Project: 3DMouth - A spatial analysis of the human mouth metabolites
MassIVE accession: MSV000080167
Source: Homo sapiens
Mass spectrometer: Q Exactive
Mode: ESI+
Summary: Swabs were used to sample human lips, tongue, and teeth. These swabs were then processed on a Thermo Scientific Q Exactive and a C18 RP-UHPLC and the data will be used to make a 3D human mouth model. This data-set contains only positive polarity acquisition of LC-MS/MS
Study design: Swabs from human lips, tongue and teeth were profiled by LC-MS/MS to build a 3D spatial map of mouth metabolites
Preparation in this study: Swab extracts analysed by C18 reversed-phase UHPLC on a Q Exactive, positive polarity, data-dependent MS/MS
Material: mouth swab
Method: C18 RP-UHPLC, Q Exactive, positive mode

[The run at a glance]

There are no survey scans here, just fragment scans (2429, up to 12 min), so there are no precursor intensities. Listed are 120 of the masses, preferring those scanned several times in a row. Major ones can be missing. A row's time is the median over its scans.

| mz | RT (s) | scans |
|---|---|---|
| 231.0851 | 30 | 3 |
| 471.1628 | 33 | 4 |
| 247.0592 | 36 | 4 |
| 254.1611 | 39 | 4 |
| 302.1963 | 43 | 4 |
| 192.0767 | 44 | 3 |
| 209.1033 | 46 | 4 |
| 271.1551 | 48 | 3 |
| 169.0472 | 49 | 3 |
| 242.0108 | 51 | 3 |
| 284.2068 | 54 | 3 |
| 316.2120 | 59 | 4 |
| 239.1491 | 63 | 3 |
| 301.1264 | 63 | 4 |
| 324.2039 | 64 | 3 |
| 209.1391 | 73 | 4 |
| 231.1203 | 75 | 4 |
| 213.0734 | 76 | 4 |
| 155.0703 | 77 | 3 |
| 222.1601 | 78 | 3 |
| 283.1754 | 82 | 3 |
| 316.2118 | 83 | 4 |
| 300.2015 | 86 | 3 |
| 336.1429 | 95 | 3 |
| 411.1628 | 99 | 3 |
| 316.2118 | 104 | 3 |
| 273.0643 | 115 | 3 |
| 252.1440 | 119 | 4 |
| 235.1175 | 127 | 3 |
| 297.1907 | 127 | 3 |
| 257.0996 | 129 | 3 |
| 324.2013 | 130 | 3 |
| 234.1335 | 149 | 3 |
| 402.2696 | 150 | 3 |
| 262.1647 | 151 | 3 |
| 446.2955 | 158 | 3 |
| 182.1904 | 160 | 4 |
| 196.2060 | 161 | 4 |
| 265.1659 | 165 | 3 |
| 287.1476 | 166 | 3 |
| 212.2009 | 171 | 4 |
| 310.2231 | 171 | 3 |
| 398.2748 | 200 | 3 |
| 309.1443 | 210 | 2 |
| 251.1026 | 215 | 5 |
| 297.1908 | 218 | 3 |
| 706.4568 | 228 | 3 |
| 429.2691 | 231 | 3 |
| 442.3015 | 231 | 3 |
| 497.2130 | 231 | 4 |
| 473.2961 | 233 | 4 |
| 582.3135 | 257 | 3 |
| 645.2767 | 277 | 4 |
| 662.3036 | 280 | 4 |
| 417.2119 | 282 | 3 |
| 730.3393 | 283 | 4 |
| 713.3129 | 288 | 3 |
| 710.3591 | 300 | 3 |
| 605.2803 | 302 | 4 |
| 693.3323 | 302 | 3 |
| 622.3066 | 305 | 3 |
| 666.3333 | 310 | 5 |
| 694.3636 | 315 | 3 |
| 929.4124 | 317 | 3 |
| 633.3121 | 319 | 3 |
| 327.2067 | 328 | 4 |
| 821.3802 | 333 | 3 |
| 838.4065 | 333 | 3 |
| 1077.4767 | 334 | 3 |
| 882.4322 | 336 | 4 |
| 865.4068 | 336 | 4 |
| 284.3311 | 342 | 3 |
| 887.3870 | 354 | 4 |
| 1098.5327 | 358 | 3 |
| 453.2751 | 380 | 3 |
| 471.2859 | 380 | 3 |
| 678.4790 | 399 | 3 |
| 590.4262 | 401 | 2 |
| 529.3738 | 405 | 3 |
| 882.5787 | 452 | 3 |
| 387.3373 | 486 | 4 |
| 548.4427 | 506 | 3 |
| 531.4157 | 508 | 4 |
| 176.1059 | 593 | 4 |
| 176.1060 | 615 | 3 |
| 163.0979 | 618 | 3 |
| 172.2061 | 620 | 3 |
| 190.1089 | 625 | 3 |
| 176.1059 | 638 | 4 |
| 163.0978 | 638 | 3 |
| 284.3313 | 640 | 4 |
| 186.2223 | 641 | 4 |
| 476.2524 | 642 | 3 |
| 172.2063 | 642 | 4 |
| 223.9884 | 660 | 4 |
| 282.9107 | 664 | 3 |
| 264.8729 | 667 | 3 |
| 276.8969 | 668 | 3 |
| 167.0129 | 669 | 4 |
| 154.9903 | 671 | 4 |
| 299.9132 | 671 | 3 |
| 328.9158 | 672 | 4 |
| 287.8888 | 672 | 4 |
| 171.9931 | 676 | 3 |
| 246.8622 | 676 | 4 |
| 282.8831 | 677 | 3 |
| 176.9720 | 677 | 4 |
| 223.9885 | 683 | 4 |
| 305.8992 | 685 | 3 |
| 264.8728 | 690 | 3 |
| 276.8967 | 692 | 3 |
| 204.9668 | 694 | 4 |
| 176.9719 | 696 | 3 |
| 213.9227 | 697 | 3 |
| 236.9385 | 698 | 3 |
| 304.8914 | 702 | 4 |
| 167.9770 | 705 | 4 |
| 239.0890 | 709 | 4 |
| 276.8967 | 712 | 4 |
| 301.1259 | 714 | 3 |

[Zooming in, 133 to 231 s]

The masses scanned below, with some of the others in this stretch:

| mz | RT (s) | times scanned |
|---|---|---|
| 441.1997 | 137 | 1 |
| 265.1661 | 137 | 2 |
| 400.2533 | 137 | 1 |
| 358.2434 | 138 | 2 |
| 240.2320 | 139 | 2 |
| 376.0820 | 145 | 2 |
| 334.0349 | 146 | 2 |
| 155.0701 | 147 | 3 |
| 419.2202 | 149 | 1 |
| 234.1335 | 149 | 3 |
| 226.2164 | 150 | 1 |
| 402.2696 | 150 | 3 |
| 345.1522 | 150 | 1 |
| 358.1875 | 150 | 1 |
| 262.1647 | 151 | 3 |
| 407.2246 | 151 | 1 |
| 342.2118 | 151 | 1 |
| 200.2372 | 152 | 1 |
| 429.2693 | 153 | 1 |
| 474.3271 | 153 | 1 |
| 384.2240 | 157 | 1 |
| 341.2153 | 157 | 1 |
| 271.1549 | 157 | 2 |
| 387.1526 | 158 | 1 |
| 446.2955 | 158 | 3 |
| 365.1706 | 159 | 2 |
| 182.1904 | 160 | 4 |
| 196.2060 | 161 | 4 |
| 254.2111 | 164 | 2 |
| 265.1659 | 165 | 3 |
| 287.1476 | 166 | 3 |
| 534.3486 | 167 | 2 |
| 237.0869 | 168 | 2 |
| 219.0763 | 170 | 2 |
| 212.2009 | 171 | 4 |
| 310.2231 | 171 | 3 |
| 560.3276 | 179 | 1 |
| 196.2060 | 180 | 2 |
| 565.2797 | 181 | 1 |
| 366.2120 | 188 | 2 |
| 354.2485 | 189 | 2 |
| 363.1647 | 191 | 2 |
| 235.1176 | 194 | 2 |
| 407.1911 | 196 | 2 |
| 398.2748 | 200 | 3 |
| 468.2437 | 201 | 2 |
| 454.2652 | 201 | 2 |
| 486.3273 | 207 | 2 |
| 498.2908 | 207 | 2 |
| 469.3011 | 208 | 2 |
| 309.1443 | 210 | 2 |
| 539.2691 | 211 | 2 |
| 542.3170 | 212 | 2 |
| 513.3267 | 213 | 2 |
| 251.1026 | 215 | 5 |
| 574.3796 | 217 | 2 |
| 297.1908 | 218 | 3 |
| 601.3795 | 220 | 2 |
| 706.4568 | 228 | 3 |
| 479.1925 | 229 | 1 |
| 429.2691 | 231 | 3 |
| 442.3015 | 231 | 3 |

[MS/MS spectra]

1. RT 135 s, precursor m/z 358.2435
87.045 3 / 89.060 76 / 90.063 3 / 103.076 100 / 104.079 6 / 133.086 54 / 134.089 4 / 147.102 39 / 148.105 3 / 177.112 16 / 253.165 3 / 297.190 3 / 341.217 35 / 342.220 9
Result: Likely COCCOCCOCCOCCOCCOCCOCCO (C15H32O8, [M+NH4]+). (p = 0.76).
Annotated peaks:
- 89.060 = C4H9O2+
- 103.076 = C5H11O2+ (*CCOCCOC)
- 133.086 = C6H13O3+
- 147.102 = C7H15O3+ (*CCOCCOCCOC)
- 177.112 = C8H17O4+
- 341.217 = C15H33O8+
Chance of each structure for C15H32O8 [M+NH4]+:
- COCCOCCOCCOCCOCCOCCOCCO (76%)
- other (24%)

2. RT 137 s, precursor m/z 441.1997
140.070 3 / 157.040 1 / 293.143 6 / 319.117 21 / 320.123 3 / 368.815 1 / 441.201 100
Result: C23H26N6NaO2+; most likely C23H26N6O2 as [M+Na]+. No structure assigned. This ion alone may not settle the call. (p = 0.81).
Annotated peaks:
- 293.143 = C17H17N4O+
- 441.201 = precursor

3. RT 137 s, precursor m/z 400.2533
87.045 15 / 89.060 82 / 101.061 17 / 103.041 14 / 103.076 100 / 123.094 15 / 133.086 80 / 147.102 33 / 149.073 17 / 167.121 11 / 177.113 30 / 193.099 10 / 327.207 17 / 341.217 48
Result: C17H38NO9+; most likely C17H34O9 as [M+NH4]+. No structure assigned. A better scan would help confirm this. (p = 0.76).
Annotated peaks:
- 87.045 = C4H7O2+
- 89.060 = C4H9O2+
- 101.061 = C5H9O2+
- 103.041 = C4H7O3+
- 103.076 = C5H11O2+
- 133.086 = C6H13O3+
- 147.102 = C7H15O3+
- 177.113 = C8H17O4+
- 341.217 = C15H33O8+

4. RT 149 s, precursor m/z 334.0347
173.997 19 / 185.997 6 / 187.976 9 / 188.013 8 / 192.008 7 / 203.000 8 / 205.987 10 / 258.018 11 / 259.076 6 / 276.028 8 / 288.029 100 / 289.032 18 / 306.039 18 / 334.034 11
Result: Probably not a sample metabolite as such: iron adduct ion, FeC11H18O8+. (p = 0.80)

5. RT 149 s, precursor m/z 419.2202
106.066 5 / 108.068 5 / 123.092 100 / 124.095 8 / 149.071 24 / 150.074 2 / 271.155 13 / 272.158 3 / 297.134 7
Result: Tentatively Cc1ccc(NC(=O)NC(C)c2ccccn2)cc1NC(=O)NC(C)c1ccccn1 or a related isomer (C23H26N6O2, [M+H]+). (p = 0.51).
Annotated peaks:
- 106.066 = C7H8N+
- 123.092 = C7H11N2+
- 149.071 = C8H9N2O+
- 271.155 = C15H19N4O+
- 297.134 = C16H17N4O2+

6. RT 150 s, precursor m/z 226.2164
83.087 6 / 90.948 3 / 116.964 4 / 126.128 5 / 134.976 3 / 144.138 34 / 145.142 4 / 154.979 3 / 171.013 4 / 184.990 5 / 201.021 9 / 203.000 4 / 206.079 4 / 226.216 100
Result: C14H28NO+; most likely C14H27NO as [M+H]+. No structure assigned. (p = 0.86).
Annotated peaks:
- 83.087 = C6H11+
- 126.128 = C8H16N+
- 144.138 = C8H18NO+
- 226.216 = precursor
Chance of each structure for C14H27NO [M+H]+:
- 2-(dicyclohexylamino)ethanol, OCCN(C1CCCCC1)C1CCCCC1 (27%)
- N-cyclohexyloctanamide, CCCCCCCC(=O)NC1CCCCC1 (5%)
- other (68%)

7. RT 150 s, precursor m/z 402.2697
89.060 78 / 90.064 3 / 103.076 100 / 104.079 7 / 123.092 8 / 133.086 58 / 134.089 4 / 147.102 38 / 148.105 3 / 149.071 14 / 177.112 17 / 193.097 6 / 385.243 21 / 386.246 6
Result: Likely COCCOCCOCCOCCOCCOCCOCCOCCO (C17H36O9, [M+NH4]+). (p = 0.77). Class: Organooxygen compounds.
Annotated peaks:
- 89.060 = C4H9O2+
- 103.076 = C5H11O2+ (*CCOCCOC)
- 133.086 = C6H13O3+
- 147.102 = C7H15O3+ (*CCOCCOCCOC)
- 177.112 = C8H17O4+
- 385.243 = C17H37O9+
Chance of each structure for C17H36O9 [M+NH4]+:
- COCCOCCOCCOCCOCCOCCOCCOCCO (77%)
- other (23%)

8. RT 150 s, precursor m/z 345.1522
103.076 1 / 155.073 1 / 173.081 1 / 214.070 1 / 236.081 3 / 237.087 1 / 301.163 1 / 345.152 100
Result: Tentative composition C14H26NaO8+.

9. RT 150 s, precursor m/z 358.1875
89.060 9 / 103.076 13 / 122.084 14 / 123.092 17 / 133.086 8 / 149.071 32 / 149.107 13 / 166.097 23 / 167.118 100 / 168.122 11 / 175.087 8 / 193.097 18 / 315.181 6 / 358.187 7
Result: C18H24N5O3+; most likely C18H23N5O3 as [M+H]+. No structure assigned. (p = 0.86).
Annotated peaks:
- 103.076 = C5H11O2+
- 123.092 = C7H11N2+
- 149.071 = C8H9N2O+
- 149.107 = C9H13N2+
- 166.097 = C8H12N3O+
- 167.118 = C9H15N2O+
- 175.087 = C10H11N2O+
- 193.097 = C10H13N2O2+
- 315.181 = C17H23N4O2+
- 358.187 = precursor

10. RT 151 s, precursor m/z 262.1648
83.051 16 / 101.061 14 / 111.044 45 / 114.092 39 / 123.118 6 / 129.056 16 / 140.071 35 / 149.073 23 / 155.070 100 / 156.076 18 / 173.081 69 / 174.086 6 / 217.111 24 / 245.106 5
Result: Tentative composition C12H24NO5+. A better scan would help confirm this. (p = 0.87).
Annotated peaks:
- 83.051 = C5H7O+
- 101.061 = C5H9O2+
- 111.044 = C6H7O2+
- 123.118 = C9H15+
- 129.056 = C6H9O3+

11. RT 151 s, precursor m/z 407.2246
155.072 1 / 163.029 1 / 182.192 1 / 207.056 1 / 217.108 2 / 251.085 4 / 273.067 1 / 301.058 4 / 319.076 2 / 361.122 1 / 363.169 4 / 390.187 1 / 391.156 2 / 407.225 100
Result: Comes out with scan 7, and the two masses fit one molecule, C17H36O9, as [M+NH4]+ there and [M+Na]+ here. The ion is then C17H36NaO9+.

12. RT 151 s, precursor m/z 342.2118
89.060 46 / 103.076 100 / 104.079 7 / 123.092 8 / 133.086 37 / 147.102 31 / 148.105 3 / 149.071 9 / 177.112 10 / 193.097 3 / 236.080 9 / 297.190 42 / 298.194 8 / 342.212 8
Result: Tentatively COCCOCCOCCOCCOCCOCCOC=O or a related isomer (C14H28O8, [M+NH4]+). (p = 0.51).
Annotated peaks:
- 89.060 = C4H9O2+
- 103.076 = C5H11O2+
- 133.086 = C6H13O3+
- 147.102 = C7H15O3+
- 177.112 = C8H17O4+
- 297.190 = C13H29O7+
- 342.212 = precursor
Chance of each structure for C14H28O8 [M+NH4]+:
- COCCOCCOCCOCCOCCOCCOC=O (33%)
- other (67%)

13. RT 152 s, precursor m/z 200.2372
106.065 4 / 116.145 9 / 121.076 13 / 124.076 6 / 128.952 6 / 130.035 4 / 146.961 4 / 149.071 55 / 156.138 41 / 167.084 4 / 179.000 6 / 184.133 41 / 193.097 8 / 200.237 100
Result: Tentative composition C13H30N+. A better scan would help confirm this. Some main peaks are unassigned, so the spectrum may be mixed.

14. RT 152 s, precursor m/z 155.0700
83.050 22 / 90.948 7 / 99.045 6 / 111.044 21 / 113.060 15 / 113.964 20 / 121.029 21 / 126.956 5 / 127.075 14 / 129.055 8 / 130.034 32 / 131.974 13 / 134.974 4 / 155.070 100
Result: Composition C8H11O3+; not identified further. May be an in-source fragment. (p = 0.98).
Annotated peaks:
- 83.050 = C5H7O+
- 99.045 = C5H7O2+
- 111.044 = C6H7O2+
- 113.060 = C6H9O2+
- 121.029 = C7H5O2+
- 127.075 = C7H11O2+
- 129.055 = C6H9O3+

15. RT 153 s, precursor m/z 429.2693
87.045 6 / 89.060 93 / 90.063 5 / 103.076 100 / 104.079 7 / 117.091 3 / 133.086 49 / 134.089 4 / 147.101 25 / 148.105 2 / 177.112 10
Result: Likely nonaethylene glycol monomethyl ether, COCCOCCOCCOCCOCCOCCOCCOCCOCCO (C19H40O10, [M+H]+). (p = 0.76).
Annotated peaks:
- 87.045 = C4H7O2+
- 89.060 = C4H9O2+
- 103.076 = C5H11O2+ (*CCOCCOC)
- 133.086 = C6H13O3+
- 147.101 = C7H15O3+ (*CCOCCOCCOC)
- 177.112 = C8H17O4+
Chance of each structure for C19H40O10 [M+H]+:
- nonaethylene glycol monomethyl ether, COCCOCCOCCOCCOCCOCCOCCOCCOCCO (76%)
- other (24%)

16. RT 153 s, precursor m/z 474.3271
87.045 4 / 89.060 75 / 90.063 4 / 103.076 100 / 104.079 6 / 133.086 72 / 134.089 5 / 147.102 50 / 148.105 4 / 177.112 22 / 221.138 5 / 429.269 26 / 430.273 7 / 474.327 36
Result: C21H48NO10+; most likely C21H44O10 as [M+NH4]+. No structure assigned. A better scan would help confirm this. (p = 0.91).
Annotated peaks:
- 87.045 = C4H7O2+
- 89.060 = C4H9O2+
- 103.076 = C5H11O2+
- 133.086 = C6H13O3+
- 147.102 = C7H15O3+
- 177.112 = C8H17O4+
- 221.138 = C10H21O5+
- 429.269 = C19H41O10+
- 474.327 = precursor

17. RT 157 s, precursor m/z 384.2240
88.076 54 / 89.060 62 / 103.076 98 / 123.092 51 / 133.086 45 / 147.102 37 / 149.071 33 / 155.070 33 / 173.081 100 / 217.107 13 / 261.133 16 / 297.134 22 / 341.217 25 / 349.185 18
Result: Precursor loses H2O + NH3 to 349.185, HNCO to 341.217. Fragments with one fitting formula: 89.060 C4H9O2+, 88.076 C4H10NO+. Often a marker: 89.060 (polyethylene glycol unit); isomers are possible. No confident formula. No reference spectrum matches.

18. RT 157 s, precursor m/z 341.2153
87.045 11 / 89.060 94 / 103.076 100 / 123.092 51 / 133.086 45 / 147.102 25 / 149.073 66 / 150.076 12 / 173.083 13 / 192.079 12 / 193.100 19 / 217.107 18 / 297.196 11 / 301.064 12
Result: C15H33O8+; most likely C15H32O8 as [M+H]+. No structure assigned. (p = 0.97). Class: Organooxygen compounds.
Annotated peaks:
- 87.045 = C4H7O2+
- 89.060 = C4H9O2+
- 103.076 = C5H11O2+
- 133.086 = C6H13O3+
- 147.102 = C7H15O3+
Chance of each structure for C15H32O8 [M+H]+:
- COCCOCCOCCOCCOCCOCCOCCO (27%)
- other (73%)

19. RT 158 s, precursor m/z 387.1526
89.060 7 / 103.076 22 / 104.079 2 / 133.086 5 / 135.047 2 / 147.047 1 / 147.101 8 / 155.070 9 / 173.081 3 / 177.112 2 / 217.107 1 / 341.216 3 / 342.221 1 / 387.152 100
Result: Tentative composition C18H24N2NaO6+. This ion alone may not settle the call. (p = 0.89).
Annotated peaks:
- 89.060 = C4H9O2+
- 103.076 = C5H11O2+
- 133.086 = C6H13O3+
- 147.101 = C7H15O3+
- 177.112 = C8H17O4+
- 387.152 = precursor

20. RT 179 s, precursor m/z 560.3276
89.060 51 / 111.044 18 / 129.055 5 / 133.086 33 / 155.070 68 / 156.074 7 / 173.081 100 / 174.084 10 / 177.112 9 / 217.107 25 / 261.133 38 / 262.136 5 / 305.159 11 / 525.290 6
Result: Tentatively O=C(O)CCCCC(=O)OCCOCCOCCOCCOCCOCCOCCOCCOCCO or a related isomer (C24H46O13, [M+NH4]+). (p = 0.51).
Annotated peaks:
- 89.060 = C4H9O2+
- 111.044 = C6H7O2+
- 129.055 = C6H9O3+
- 133.086 = C6H13O3+
- 177.112 = C8H17O4+
- 217.107 = C10H17O5+
- 261.133 = C12H21O6+
- 305.159 = C14H25O7+
- 525.290 = C24H45O12+
Chance of each structure for C24H46O13 [M+NH4]+:
- O=C(O)CCCCC(=O)OCCOCCOCCOCCOCCOCCOCCOCCOCCO (41%)
- other (59%)

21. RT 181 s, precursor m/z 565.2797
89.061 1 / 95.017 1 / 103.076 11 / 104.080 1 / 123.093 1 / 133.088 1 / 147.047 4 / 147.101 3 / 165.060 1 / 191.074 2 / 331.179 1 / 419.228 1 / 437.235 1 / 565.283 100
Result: Elutes with scan 20, and the two masses fit one molecule, C24H46O13, as [M+NH4]+ there and [M+Na]+ here. The ion is then C24H46NaO13+.
Annotated peaks:
- 89.061 = C4H9O2+
- 103.076 = C5H11O2+
- 133.088 = C6H13O3+
- 147.101 = C7H15O3+
- 331.179 = C16H27O7+
- 565.283 = precursor

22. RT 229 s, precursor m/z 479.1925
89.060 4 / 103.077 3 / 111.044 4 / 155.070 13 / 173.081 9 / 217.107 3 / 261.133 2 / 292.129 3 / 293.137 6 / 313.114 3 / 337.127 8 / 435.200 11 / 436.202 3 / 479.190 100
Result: Precursor loses CO2 to 435.200. Fragments with one fitting formula: 89.060 C4H9O2+. Often a marker: 89.060 (polyethylene glycol unit); isomers are possible. No confident formula. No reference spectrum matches.

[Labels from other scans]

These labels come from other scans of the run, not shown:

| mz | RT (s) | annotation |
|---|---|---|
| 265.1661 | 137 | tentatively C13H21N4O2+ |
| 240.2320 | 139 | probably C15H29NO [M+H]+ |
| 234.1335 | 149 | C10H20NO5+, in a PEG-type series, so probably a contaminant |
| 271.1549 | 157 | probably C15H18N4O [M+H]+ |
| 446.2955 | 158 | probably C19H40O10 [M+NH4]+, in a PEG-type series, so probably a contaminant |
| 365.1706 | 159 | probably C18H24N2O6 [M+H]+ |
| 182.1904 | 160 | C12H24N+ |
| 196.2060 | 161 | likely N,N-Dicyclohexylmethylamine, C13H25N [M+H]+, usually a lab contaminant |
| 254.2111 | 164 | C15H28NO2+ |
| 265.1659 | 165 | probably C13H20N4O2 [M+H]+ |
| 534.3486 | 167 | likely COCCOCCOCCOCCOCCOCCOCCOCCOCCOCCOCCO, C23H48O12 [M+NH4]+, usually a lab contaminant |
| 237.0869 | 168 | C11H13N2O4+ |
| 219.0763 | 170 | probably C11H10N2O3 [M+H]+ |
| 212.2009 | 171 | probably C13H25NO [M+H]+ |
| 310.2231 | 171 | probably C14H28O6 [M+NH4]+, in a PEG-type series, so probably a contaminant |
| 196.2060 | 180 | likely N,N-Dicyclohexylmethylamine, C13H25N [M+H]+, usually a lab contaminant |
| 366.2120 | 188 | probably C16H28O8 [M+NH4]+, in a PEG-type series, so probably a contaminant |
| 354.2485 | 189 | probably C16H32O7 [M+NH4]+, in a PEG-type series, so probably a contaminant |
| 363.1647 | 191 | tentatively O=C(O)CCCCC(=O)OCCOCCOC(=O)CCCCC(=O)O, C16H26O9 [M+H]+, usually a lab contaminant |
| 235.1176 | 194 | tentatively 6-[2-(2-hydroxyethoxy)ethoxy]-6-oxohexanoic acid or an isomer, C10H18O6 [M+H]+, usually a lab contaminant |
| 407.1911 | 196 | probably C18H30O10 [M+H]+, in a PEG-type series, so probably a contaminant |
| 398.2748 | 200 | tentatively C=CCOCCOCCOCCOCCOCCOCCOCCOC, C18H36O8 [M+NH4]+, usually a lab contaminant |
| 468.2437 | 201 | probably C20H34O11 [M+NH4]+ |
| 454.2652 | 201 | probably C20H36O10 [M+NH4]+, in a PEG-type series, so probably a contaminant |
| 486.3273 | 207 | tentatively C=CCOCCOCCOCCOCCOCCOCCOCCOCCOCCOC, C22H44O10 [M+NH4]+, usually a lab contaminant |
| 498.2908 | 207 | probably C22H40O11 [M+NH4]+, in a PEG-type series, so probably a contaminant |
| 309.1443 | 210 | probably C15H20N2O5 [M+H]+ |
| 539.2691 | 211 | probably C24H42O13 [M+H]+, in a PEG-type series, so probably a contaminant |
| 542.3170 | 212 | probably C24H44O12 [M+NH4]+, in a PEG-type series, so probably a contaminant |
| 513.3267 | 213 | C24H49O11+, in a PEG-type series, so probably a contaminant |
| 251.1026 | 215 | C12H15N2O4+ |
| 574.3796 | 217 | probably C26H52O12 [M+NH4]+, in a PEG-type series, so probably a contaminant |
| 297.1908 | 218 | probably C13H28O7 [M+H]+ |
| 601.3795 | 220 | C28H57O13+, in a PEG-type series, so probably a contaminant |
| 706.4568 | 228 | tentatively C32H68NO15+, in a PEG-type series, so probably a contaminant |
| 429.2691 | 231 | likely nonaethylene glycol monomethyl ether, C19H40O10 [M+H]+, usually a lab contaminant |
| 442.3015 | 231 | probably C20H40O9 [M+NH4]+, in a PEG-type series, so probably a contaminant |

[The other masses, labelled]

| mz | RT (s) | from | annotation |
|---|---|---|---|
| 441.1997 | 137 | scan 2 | probably C23H26N6O2 [M+Na]+ |
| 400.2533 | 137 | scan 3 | probably C17H34O9 [M+NH4]+ |
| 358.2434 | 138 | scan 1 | likely COCCOCCOCCOCCOCCOCCOCCO, C15H32O8 [M+NH4]+, usually a lab contaminant |
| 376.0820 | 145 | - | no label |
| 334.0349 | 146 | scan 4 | probably an iron adduct ion |
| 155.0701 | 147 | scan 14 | C8H11O3+ |
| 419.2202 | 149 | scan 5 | tentatively Cc1ccc(NC(=O)NC(C)c2ccccn2)cc1NC(=O)NC(C)c1ccccn1 or an isomer, C23H26N6O2 [M+H]+ |
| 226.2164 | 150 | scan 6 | probably C14H27NO [M+H]+ |
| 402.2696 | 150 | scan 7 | likely COCCOCCOCCOCCOCCOCCOCCOCCO, C17H36O9 [M+NH4]+, usually a lab contaminant |
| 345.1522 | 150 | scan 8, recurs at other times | tentatively C14H26NaO8+ (perhaps background, or a peak's tail) |
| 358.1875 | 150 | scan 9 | probably C18H23N5O3 [M+H]+ |
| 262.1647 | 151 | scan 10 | tentatively C12H24NO5+, in a PEG-type series, so probably a contaminant |
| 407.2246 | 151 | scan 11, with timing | probably [M+Na]+ of the molecule that gives 402.2696 (likely COCCOCCOCCOCCOCCOCCOCCOCCO), usually a lab contaminant |
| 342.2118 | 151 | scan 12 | tentatively COCCOCCOCCOCCOCCOCCOC=O or an isomer, C14H28O8 [M+NH4]+, usually a lab contaminant |
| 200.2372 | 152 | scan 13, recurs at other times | tentatively C13H30N+ (the spectrum may be mixed) (perhaps background, or a peak's tail) |
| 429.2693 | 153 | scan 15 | likely nonaethylene glycol monomethyl ether, C19H40O10 [M+H]+, usually a lab contaminant |
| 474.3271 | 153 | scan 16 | probably C21H44O10 [M+NH4]+, in a PEG-type series, so probably a contaminant |
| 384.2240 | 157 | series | likely a PEG-type polymer or detergent, one of a series with steps of C2H4O |
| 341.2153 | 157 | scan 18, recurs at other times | probably C15H32O8 [M+H]+ (perhaps background, or a peak's tail) |
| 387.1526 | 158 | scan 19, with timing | probably [M+Na]+ of the molecule that gives 365.1706 (C18H24N2O6) |
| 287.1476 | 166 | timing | probably [M+Na]+ of the molecule that gives 265.1659 (C13H20N4O2) |
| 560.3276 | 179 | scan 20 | tentatively O=C(O)CCCCC(=O)OCCOCCOCCOCCOCCOCCOCCOCCOCCO or an isomer, C24H46O13 [M+NH4]+, usually a lab contaminant |
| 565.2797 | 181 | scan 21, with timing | probably [M+Na]+ of the molecule that gives 560.3276 (tentatively O=C(O)CCCCC(=O)OCCOCCOCCOCCOCCOCCOCCOCCOCCO or an isomer), usually a lab contaminant |
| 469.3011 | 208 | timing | probably [M+H]+ of the molecule that gives 486.3273 (tentatively C=CCOCCOCCOCCOCCOCCOCCOCCOCCOCCOC), usually a lab contaminant |
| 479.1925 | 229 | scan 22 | no label |

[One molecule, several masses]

- At 150 s, 2 masses probably come from one molecule, likely COCCOCCOCCOCCOCCOCCOCCOCCO (C17H36O9), usually a lab contaminant: 402.2696 [M+NH4]+ and 407.2246 [M+Na]+.
- At 159 s, 2 masses probably come from one molecule, C18H24N2O6: 365.1706 [M+H]+ and 387.1526 [M+Na]+.
- At 165 s, 2 masses probably come from one molecule, C13H20N4O2: 265.1659 [M+H]+ and 287.1476 [M+Na]+.
- At 179 s, 2 masses probably come from one molecule, tentatively O=C(O)CCCCC(=O)OCCOCCOCCOCCOCCOCCOCCOCCOCCO or an isomer (C24H46O13), usually a lab contaminant: 560.3276 [M+NH4]+ and 565.2797 [M+Na]+.
- At 207 s, 2 masses probably come from one molecule, tentatively C=CCOCCOCCOCCOCCOCCOCCOCCOCCOCCOC (C22H44O10), usually a lab contaminant: 486.3273 [M+NH4]+ and 469.3011 [M+H]+.